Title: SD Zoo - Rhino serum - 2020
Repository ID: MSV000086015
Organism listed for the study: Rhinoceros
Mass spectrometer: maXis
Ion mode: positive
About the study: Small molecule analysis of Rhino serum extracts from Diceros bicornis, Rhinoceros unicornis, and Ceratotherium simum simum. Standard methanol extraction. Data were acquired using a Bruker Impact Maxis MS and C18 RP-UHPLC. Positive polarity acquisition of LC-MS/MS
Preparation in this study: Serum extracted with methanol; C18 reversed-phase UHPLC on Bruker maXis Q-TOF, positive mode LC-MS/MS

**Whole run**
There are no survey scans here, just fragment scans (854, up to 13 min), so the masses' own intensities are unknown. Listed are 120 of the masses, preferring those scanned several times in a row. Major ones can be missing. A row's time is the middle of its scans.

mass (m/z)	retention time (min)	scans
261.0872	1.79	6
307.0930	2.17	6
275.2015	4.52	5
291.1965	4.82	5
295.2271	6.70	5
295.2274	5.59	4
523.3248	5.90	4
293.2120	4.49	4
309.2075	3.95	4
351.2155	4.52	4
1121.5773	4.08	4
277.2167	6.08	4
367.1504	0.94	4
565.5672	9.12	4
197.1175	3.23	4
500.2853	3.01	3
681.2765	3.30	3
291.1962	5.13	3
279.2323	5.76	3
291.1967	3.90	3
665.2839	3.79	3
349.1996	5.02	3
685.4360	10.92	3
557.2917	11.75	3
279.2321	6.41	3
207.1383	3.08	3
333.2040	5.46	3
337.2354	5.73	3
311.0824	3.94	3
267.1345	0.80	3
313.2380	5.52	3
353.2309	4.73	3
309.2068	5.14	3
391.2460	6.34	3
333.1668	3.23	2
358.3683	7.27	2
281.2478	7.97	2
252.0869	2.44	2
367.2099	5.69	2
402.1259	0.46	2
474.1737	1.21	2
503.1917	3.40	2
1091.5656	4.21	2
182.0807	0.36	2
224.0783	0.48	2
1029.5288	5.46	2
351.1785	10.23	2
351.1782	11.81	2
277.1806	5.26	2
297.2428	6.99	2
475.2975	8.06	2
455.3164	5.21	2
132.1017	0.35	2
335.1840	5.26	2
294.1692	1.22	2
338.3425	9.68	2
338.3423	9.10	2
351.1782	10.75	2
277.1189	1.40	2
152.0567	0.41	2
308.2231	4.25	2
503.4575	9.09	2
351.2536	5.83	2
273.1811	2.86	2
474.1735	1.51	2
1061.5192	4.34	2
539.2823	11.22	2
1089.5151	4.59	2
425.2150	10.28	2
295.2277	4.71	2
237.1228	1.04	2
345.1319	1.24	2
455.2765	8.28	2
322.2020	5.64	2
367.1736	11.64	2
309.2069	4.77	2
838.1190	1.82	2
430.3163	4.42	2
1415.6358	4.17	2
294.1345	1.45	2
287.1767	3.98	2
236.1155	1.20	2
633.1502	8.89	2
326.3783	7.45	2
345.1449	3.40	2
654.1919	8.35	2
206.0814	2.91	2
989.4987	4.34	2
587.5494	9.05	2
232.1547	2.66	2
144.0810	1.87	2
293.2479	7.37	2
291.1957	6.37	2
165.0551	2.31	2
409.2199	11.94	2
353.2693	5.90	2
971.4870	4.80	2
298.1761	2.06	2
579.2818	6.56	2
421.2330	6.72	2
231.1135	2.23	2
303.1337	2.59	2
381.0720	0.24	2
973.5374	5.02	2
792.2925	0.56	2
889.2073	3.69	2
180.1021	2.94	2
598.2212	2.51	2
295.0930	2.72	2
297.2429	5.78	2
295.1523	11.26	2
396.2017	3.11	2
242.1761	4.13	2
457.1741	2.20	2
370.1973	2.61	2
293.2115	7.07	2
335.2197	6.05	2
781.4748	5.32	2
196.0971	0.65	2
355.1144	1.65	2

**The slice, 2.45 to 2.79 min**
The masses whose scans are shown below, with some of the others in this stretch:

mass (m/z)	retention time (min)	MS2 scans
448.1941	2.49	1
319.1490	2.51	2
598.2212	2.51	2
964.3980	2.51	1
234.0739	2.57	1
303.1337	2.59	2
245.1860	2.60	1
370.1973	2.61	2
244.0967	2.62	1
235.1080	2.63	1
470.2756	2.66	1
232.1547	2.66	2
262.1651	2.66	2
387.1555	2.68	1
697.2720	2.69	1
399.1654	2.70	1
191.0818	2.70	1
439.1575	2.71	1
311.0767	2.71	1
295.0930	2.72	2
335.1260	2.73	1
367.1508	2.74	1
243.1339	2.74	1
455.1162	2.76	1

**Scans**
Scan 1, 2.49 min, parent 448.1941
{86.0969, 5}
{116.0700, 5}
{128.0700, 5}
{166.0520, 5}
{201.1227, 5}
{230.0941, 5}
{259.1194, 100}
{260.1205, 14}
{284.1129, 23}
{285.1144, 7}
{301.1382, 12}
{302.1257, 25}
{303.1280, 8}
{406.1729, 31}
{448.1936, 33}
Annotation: Tentatively NC1=NC2NCC(CNc3ccc(C(=O)NC(CCC(=O)O)C(=O)O)cc3)NC2C(=O)N1 (C19H25N7O6, [M+H]+).
Possible structures for C19H25N7O6 [M+H]+ (probability):
  0.57 NC1=NC2NCC(CNc3ccc(C(=O)NC(CCC(=O)O)C(=O)O)cc3)NC2C(=O)N1
  0.43 other
Peak formulas, by exact mass:
  m/z 448.1936 C19H26N7O6+ precursor
  m/z 406.1729 C18H24N5O6+ (CH2N2 lost)
  m/z 302.1257 C14H16N5O3+ (C5H10N2O3 lost)
  m/z 301.1382 C11H19N5O5+•
  m/z 230.0941 C12H12N3O2+
  m/z 86.0969 C5H12N+

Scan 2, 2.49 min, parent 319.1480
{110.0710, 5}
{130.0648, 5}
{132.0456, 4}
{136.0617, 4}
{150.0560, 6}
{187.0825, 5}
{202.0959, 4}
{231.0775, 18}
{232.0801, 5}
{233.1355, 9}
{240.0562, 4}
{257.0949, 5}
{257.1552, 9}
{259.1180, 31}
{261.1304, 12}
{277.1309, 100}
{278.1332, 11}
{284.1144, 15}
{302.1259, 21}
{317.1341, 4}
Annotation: Likely metal adduct ion.

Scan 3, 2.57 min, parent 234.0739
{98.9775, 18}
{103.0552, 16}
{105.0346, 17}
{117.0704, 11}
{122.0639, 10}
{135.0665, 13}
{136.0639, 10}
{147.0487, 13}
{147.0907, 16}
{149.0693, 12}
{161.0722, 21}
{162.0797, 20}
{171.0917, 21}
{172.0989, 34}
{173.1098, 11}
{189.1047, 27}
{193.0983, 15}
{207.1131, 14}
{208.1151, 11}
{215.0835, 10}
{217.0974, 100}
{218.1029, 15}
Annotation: Fragments with one fitting formula: 103.0552 C8H7+.

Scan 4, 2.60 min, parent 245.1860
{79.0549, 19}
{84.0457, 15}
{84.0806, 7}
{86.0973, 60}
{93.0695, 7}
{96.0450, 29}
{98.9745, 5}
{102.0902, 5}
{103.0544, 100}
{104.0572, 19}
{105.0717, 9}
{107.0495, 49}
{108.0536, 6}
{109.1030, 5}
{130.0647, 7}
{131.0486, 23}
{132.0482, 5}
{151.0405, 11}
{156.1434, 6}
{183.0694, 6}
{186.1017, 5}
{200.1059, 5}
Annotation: Tentative composition C12H25N2O3+. The call may need more than this one scan.
Peak formulas, by exact mass:
  m/z 130.0647 C9H8N+
  m/z 107.0495 C7H7O+
  m/z 103.0544 C8H7+
  m/z 96.0450 C5H6NO+
  m/z 93.0695 C7H9+
  m/z 86.0973 C5H12N+ (C7H13NO3 lost)
  m/z 84.0806 C5H10N+ (C7H15NO3 lost)
  m/z 84.0457 C4H6NO+ (C8H19NO2 lost)
  m/z 79.0549 C6H7+

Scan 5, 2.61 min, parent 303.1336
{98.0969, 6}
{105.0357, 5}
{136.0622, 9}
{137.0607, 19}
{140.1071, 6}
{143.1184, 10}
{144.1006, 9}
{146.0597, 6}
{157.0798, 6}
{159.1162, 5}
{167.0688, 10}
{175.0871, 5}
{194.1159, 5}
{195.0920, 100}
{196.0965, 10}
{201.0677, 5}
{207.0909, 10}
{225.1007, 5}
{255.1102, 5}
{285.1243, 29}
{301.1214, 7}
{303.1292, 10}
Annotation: Tentative composition C16H19N2O4+.
Peak formulas, by exact mass:
  m/z 285.1243 C16H17N2O3+ (H2O lost)
  m/z 201.0677 C11H9N2O2+ (C5H10O2 lost)
  m/z 195.0920 C13H11N2+ (C3H8O4 lost)
  m/z 175.0871 C10H11N2O+ (C6H8O3 lost)
  m/z 146.0597 C9H8NO+ (C7H11NO3 lost)
  m/z 140.1071 C8H14NO+ (C8H5NO3 lost)
  m/z 137.0607 C8H9O2+ (C8H10N2O2 lost)
  m/z 98.0969 C6H12N+

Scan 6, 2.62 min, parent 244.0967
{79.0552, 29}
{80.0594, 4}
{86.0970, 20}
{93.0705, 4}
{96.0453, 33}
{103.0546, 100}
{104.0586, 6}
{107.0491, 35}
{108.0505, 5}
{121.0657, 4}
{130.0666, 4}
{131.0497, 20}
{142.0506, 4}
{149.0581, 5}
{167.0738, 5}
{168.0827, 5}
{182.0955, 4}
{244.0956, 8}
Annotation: Ion C14H14NO3+, likely [M+H]+ of C14H13NO3; structure open.
Possible structures (probability):
  0.15 3-phenyl-2-pyridin-2-yloxypropanoic acid, O=C(O)C(Cc1ccccc1)Oc1ccccn1 as [M+H]+
  0.06 2-(2-formylpyrrol-1-yl)-3-phenylpropanoic acid, O=Cc1cccn1C(Cc1ccccc1)C(=O)O as [M+H]+
  0.04 2-(3-hydroxypyridin-1-ium-1-yl)-3-phenylpropanoate, O=C(O)C(Cc1ccccc1)[n+]1cccc(O)c1 as [M]+
  0.04 3-(4-oxo-1-pyridinyl)-2-phenylpropanoic acid, O=C(O)C(Cn1ccc(=O)cc1)c1ccccc1 as [M+H]+
  0.71 other
Peak formulas, by exact mass:
  m/z 244.0956 C14H14NO3+ precursor
  m/z 142.0506 C6H8NO3+ (C8H6 lost)
  m/z 131.0497 C9H7O+ (C5H7NO2 lost)
  m/z 130.0666 C9H8N+ (C5H6O3 lost)
  m/z 121.0657 C8H9O+ (C6H5NO2 lost)
  m/z 107.0491 C7H7O+ (C7H7NO2 lost)
  m/z 103.0546 C8H7+ (C6H7NO3 lost)
  m/z 96.0453 C5H6NO+ (C9H8O2 lost)
  m/z 93.0705 C7H9+ (C7H5NO3 lost)
  m/z 79.0552 C6H7+ (C8H7NO3 lost)

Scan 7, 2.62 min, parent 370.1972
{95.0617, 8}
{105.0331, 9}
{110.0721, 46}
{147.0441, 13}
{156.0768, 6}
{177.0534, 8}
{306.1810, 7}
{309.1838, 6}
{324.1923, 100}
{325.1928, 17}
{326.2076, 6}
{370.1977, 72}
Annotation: Ion C17H28N3O6+, likely [M+H]+ of C17H27N3O6; structure open.
Possible structures for C17H27N3O6 [M+H]+ (probability):
  0.09 O=C(O)CCCCCCCCC(O)C(=O)NC(Cc1cnc[nH]1)C(=O)O (in silico)
  0.05 O=C(O)CCCCCCCC(O)CC(=O)NC(Cc1cnc[nH]1)C(=O)O (in silico)
  0.86 other
Peak formulas, by exact mass:
  m/z 370.1977 C17H28N3O6+ precursor
  m/z 326.2076 C16H28N3O4+ (CO2 lost)
  m/z 324.1923 C16H26N3O4+ (CH2O2 lost)
  m/z 309.1838 C16H25N2O4+ (CH3NO2 lost)
  m/z 306.1810 C16H24N3O3+ (CH2O2 + H2O lost)
  m/z 156.0768 C6H10N3O2+
  m/z 147.0441 C9H7O2+
  m/z 110.0721 C5H8N3+
  m/z 105.0331 C7H5O+
  m/z 95.0617 C5H7N2+

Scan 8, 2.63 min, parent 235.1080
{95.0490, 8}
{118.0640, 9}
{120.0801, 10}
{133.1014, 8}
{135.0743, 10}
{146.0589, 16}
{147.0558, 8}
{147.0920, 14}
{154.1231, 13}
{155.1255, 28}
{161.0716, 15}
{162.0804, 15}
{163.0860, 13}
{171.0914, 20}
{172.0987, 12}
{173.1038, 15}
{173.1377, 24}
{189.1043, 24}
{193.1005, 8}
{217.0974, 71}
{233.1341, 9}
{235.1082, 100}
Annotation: Ion C12H15N2O3+, likely [M+H]+ of C12H14N2O3; structure open.
Peak formulas, by exact mass:
  m/z 235.1082 C12H15N2O3+ precursor
  m/z 217.0974 C12H13N2O2+ (H2O lost)
  m/z 189.1043 C11H13N2O+ (CH2O2 lost)
  m/z 171.0914 C11H11N2+ (CH2O2 + H2O lost)
  m/z 162.0804 C9H10N2O+•
  m/z 161.0716 C9H9N2O+ (C3H6O2 lost)
  m/z 147.0920 C9H11N2+ (C3H4O3 lost)
  m/z 147.0558 C8H7N2O+ (C4H8O2 lost)
  m/z 133.1014 C10H13+ (C2H2N2O3 lost)
  m/z 95.0490 C6H7O+ (C6H8N2O2 lost)

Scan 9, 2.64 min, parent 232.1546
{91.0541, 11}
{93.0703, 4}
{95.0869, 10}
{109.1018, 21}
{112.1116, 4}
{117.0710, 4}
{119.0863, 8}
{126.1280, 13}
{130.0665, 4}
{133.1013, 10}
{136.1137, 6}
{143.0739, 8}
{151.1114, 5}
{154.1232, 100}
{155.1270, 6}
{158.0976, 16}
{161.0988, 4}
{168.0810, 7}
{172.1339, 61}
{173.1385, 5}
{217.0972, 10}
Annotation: Composition C11H22NO4+; not identified further. A better scan would help confirm this.
Peak formulas, by exact mass:
  m/z 172.1339 C9H18NO2+ (C2H4O2 lost)
  m/z 154.1232 C9H16NO+ (C2H6O3 lost)
  m/z 151.1114 C10H15O+
  m/z 136.1137 C9H14N+
  m/z 133.1013 C10H13+
  m/z 130.0665 C9H8N+
  m/z 126.1280 C8H16N+ (C3H6O4 lost)
  m/z 119.0863 C9H11+
  m/z 117.0710 C9H9+
  m/z 112.1116 C7H14N+ (C4H8O4 lost)
  m/z 109.1018 C8H13+ (C3H9NO4 lost)
  m/z 95.0869 C7H11+ (C4H11NO4 lost)
  m/z 93.0703 C7H9+
  m/z 91.0541 C7H7+

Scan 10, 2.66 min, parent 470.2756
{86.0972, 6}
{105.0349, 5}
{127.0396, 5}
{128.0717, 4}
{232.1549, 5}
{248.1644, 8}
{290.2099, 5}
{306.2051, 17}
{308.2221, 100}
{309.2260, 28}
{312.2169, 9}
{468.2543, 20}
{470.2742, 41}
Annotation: Mass differences fit C6H10O5 to 308.2221. Fragments with one fitting formula: 86.0972 C5H12N+.

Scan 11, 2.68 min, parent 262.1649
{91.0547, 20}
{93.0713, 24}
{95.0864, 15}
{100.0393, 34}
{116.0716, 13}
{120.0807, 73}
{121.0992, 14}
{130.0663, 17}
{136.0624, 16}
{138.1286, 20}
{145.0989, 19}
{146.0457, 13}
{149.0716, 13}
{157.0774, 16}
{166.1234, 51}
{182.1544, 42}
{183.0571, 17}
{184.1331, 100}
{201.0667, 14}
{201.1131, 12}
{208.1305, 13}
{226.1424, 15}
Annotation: Ion C12H24NO5+, likely [M+H]+ of C12H23NO5; structure open.
Peak formulas, by exact mass:
  m/z 201.1131 C10H17O4+ (C2H7NO lost)
  m/z 184.1331 C10H18NO2+ (C2H6O3 lost)
  m/z 182.1544 C11H20NO+ (CH4O4 lost)
  m/z 166.1234 C10H16NO+
  m/z 146.0457 C5H8NO4+ (C7H16O lost)
  m/z 138.1286 C9H16N+ (C3H8O5 lost)
  m/z 130.0663 C9H8N+
  m/z 120.0807 C8H10N+
  m/z 116.0716 C5H10NO2+ (C7H14O3 lost)
  m/z 100.0393 C4H6NO2+ (C8H18O3 lost)
  m/z 95.0864 C7H11+ (C5H13NO5 lost)
  m/z 93.0713 C7H9+
  m/z 91.0547 C7H7+

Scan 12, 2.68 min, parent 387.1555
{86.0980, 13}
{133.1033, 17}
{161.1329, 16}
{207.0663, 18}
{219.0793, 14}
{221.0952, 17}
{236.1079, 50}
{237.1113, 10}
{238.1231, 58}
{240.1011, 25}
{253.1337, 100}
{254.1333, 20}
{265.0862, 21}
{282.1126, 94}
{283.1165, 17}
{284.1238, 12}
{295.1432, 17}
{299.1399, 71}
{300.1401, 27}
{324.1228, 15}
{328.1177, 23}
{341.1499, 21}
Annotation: Ion C20H23N2O6+, likely [M+H]+ of C20H22N2O6; structure open.
Peak formulas, by exact mass:
  m/z 341.1499 C19H21N2O4+ (CH2O2 lost)
  m/z 328.1177 C18H18NO5+ (C2H5NO lost)
  m/z 324.1228 C19H18NO4+ (CH5NO2 lost)
  m/z 299.1399 C17H19N2O3+ (C3H4O3 lost)
  m/z 282.1126 C17H16NO3+ (C3H7NO3 lost)
  m/z 265.0862 C17H13O3+ (C3H10N2O3 lost)
  m/z 253.1337 C16H17N2O+ (C4H6O5 lost)
  m/z 240.1011 C12H16O5+•
  m/z 238.1231 C16H16NO+ (C4H7NO5 lost)
  m/z 236.1079 C16H14NO+ (C4H9NO5 lost)
  m/z 207.0663 C11H11O4+ (C9H12N2O2 lost)
  m/z 161.1329 C12H17+

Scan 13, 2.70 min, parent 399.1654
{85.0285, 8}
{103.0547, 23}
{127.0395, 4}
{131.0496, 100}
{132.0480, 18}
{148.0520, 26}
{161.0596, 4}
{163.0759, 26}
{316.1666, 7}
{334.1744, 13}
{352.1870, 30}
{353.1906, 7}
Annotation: Ion C19H27O9+, likely [M+H]+ of C19H26O9; structure open.
Peak formulas, by exact mass:
  m/z 163.0759 C10H11O2+
  m/z 161.0596 C10H9O2+
  m/z 148.0520 C9H8O2+•
  m/z 131.0496 C9H7O+
  m/z 127.0395 C6H7O3+
  m/z 103.0547 C8H7+
  m/z 85.0285 C4H5O2+

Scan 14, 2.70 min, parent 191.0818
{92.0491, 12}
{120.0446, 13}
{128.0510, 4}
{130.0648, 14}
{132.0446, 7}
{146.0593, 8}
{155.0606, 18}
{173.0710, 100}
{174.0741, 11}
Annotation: C10H10N2O2, [M+H]+: 2-[(1S)-1-hydroxyethyl]-1H-quinazolin-4-one or an isomer (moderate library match). CC(O)c1nc(=O)c2ccccc2[nH]1.
Peak formulas, by exact mass:
  m/z 173.0710 C10H9N2O+ (H2O lost)
  m/z 155.0606 C10H7N2+ (2 H2O lost)
  m/z 132.0446 C8H6NO+ (C2H5NO lost)
  m/z 130.0648 C9H8N+ (CH3NO2 lost)
  m/z 128.0510 C9H6N+ (CH5NO2 lost)
  m/z 120.0446 C7H6NO+ (C3H5NO lost)
  m/z 92.0491 C6H6N+ (C4H5NO2 lost)

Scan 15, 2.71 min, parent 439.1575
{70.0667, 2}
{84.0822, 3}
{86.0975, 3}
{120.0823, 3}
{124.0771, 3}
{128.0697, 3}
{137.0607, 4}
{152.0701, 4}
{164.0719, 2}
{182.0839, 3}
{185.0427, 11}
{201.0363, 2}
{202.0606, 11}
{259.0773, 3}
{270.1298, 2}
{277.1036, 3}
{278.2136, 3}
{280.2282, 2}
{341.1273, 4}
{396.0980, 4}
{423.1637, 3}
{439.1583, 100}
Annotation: Ranked ion formulas (unconfirmed): C21H28KN4O2S+, score 0.73. The first would be C21H28N4O2S as [M+K]+. If C21H28KN4O2S+: assigned ions: 202.0606 C10H8N3O2+, 201.0363 C7H14KO2S+, 185.0427 C12H9S+, 164.0719 C9H10NO2+, 137.0607 C8H9O2+, 124.0771 C7H10NO+, 120.0823 C8H10N+, 86.0975 C5H12N+, 84.0822 C5H10N+.

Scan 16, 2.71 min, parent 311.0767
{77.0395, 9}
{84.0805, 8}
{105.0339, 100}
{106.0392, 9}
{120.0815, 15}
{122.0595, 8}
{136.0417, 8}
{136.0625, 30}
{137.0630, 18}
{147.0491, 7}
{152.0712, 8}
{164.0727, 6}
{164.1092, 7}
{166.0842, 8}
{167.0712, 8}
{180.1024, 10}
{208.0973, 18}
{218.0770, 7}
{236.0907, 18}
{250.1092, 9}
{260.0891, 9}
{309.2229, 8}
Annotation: Fragments with one fitting formula: 120.0815 C8H10N+, 84.0805 C5H10N+, 77.0395 C6H5+. Often a marker: 120.0815 (phenylalanine immonium); isomers are possible.

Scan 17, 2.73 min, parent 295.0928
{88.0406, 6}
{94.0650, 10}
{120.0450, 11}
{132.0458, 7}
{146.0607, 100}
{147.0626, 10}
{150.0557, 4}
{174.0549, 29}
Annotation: Level 3: related to the [M+H]+ ion of a known compound, CC(=O)NC(CC(=O)c1ccccc1N)C(=O)O, with +CO2 (+43.9898 Da). Formula C13H14N2O6, [M+H]+. The scaffold is a hypothesis.
Peak formulas, by exact mass:
  m/z 174.0549 C10H8NO2+ (C3H7NO4 lost)
  m/z 150.0557 C8H8NO2+ (C5H7NO4 lost)
  m/z 146.0607 C9H8NO+ (C4H7NO5 lost)
  m/z 132.0458 C8H6NO+ (C5H9NO5 lost)
  m/z 120.0450 C7H6NO+ (C6H9NO5 lost)
  m/z 94.0650 C6H8N+
  m/z 88.0406 C3H6NO2+

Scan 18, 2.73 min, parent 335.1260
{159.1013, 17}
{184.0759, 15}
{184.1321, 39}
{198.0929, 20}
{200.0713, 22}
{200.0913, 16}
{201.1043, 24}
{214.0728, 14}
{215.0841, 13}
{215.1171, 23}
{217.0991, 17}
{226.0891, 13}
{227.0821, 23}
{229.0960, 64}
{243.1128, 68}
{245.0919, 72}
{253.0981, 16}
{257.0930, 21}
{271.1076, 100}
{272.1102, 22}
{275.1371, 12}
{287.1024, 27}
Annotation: Tentative composition C16H19N2O6+.
Peak formulas, by exact mass:
  m/z 287.1024 C15H15N2O4+ (CH4O2 lost)
  m/z 271.1076 C15H15N2O3+ (CH2O2 + H2O lost)
  m/z 257.0930 C14H13N2O3+ (C2H6O3 lost)
  m/z 253.0981 C15H13N2O2+
  m/z 245.0919 C13H13N2O3+ (C3H6O3 lost)
  m/z 243.1128 C14H15N2O2+ (C2H4O4 lost)
  m/z 229.0960 C10H15NO5+•
  m/z 227.0821 C13H11N2O2+ (C3H8O4 lost)
  m/z 217.0991 C12H13N2O2+ (C4H6O4 lost)
  m/z 214.0728 C9H12NO5+ (C7H7NO lost)
  m/z 201.1043 C12H13N2O+ (C4H6O5 lost)
  m/z 200.0913 C9H14NO4+ (C7H5NO2 lost)
  m/z 200.0713 C12H10NO2+ (C4H9NO4 lost)
  m/z 198.0929 C13H12NO+ (C3H7NO5 lost)
  m/z 184.0759 C12H10NO+ (C4H9NO5 lost)
  m/z 159.1013 C8H15O3+ (C8H4N2O3 lost)

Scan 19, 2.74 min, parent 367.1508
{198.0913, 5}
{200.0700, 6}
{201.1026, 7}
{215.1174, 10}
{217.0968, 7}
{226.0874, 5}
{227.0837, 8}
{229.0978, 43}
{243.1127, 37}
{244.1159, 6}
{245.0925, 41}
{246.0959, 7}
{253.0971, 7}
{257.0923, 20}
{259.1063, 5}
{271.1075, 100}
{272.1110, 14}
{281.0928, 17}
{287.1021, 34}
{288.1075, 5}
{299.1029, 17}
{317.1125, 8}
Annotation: Ion C17H23N2O7+, likely [M+H]+ of C17H22N2O7; structure open.
Peak formulas, by exact mass:
  m/z 317.1125 C16H17N2O5+
  m/z 299.1029 C16H15N2O4+
  m/z 287.1021 C15H15N2O4+
  m/z 281.0928 C16H13N2O3+
  m/z 271.1075 C15H15N2O3+
  m/z 257.0923 C14H13N2O3+
  m/z 253.0971 C15H13N2O2+
  m/z 245.0925 C13H13N2O3+ (C4H10O4 lost)
  m/z 243.1127 C14H15N2O2+ (C3H8O5 lost)
  m/z 229.0978 C13H13N2O2+ (C4H10O5 lost)
  m/z 226.0874 C14H12NO2+
  m/z 217.0968 C12H13N2O2+ (C5H10O5 lost)
  m/z 215.1174 C13H15N2O+ (C4H8O6 lost)
  m/z 201.1026 C12H13N2O+ (C5H10O6 lost)
  m/z 198.0913 C13H12NO+ (C4H11NO6 lost)

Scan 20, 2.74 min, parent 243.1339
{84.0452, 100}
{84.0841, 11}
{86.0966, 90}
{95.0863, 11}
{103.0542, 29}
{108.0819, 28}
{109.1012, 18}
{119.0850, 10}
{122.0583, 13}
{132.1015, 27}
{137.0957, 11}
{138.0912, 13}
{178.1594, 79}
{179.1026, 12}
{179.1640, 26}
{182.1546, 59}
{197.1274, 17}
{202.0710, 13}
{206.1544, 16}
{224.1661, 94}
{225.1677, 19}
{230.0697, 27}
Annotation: Tentative composition C11H19N2O4+.

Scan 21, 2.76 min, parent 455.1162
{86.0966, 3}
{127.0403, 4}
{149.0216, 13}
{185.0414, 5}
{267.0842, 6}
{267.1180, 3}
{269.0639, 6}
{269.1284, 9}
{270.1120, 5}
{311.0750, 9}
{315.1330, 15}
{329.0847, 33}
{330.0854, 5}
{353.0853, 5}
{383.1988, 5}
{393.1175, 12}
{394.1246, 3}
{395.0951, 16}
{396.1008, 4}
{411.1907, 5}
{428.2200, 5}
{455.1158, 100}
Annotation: [M+Na]+ of C18H24O12; a weak lead is Licoagroside B, Cc1occc(=O)c1OC1OC(COC(=O)CC(C)(O)CC(=O)O)C(O)C(O)C1O or something close to it.
Peak formulas, by exact mass:
  m/z 455.1158 C18H24NaO12+ precursor
  m/z 395.0951 C16H20NaO10+ (C2H4O2 lost)
  m/z 393.1175 C17H22NaO9+ (CH2O3 lost)
  m/z 353.0853 C14H18NaO9+ (C4H6O3 lost)
  m/z 329.0847 C12H18NaO9+ (C6H6O3 lost)
  m/z 311.0750 C12H16NaO8+ (C6H8O4 lost)
  m/z 270.1120 C13H18O6+•
  m/z 269.0639 C10H14NaO7+ (C8H10O5 lost)
  m/z 267.0842 C11H16NaO6+ (C7H8O6 lost)
  m/z 149.0216 C6H6NaO3+
  m/z 127.0403 C6H7O3+

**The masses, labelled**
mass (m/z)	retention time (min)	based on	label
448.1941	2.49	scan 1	tentatively NC1=NC2NCC(CNc3ccc(C(=O)NC(CCC(=O)O)C(=O)O)cc3)NC2C(=O)N1, C19H25N7O6 [M+H]+
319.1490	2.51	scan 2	probably a metal adduct ion
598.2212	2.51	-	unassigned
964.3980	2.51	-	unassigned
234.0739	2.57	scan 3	unassigned
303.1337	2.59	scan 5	tentatively C16H19N2O4+
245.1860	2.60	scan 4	tentatively C12H25N2O3+
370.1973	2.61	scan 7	probably C17H27N3O6 [M+H]+
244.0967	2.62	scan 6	probably C14H13NO3 [M+H]+
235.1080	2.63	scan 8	probably C12H14N2O3 [M+H]+
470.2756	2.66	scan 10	unassigned
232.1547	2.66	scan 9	probably C11H22NO4+
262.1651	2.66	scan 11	probably C12H23NO5 [M+H]+
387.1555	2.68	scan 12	probably C20H22N2O6 [M+H]+
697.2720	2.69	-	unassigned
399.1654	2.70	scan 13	probably C19H26O9 [M+H]+
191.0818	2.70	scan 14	tentatively 2-[(1S)-1-hydroxyethyl]-1H-quinazolin-4-one or an isomer, C10H10N2O2 [M+H]+
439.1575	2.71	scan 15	unassigned
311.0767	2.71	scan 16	unassigned
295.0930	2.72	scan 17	probably C13H14N2O6 [M+H]+
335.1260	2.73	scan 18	tentatively C16H19N2O6+
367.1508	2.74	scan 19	probably C17H22N2O7 [M+H]+
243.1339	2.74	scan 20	tentatively C11H19N2O4+
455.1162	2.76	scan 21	tentatively Licoagroside B or an isomer, C18H24O12 [M+Na]+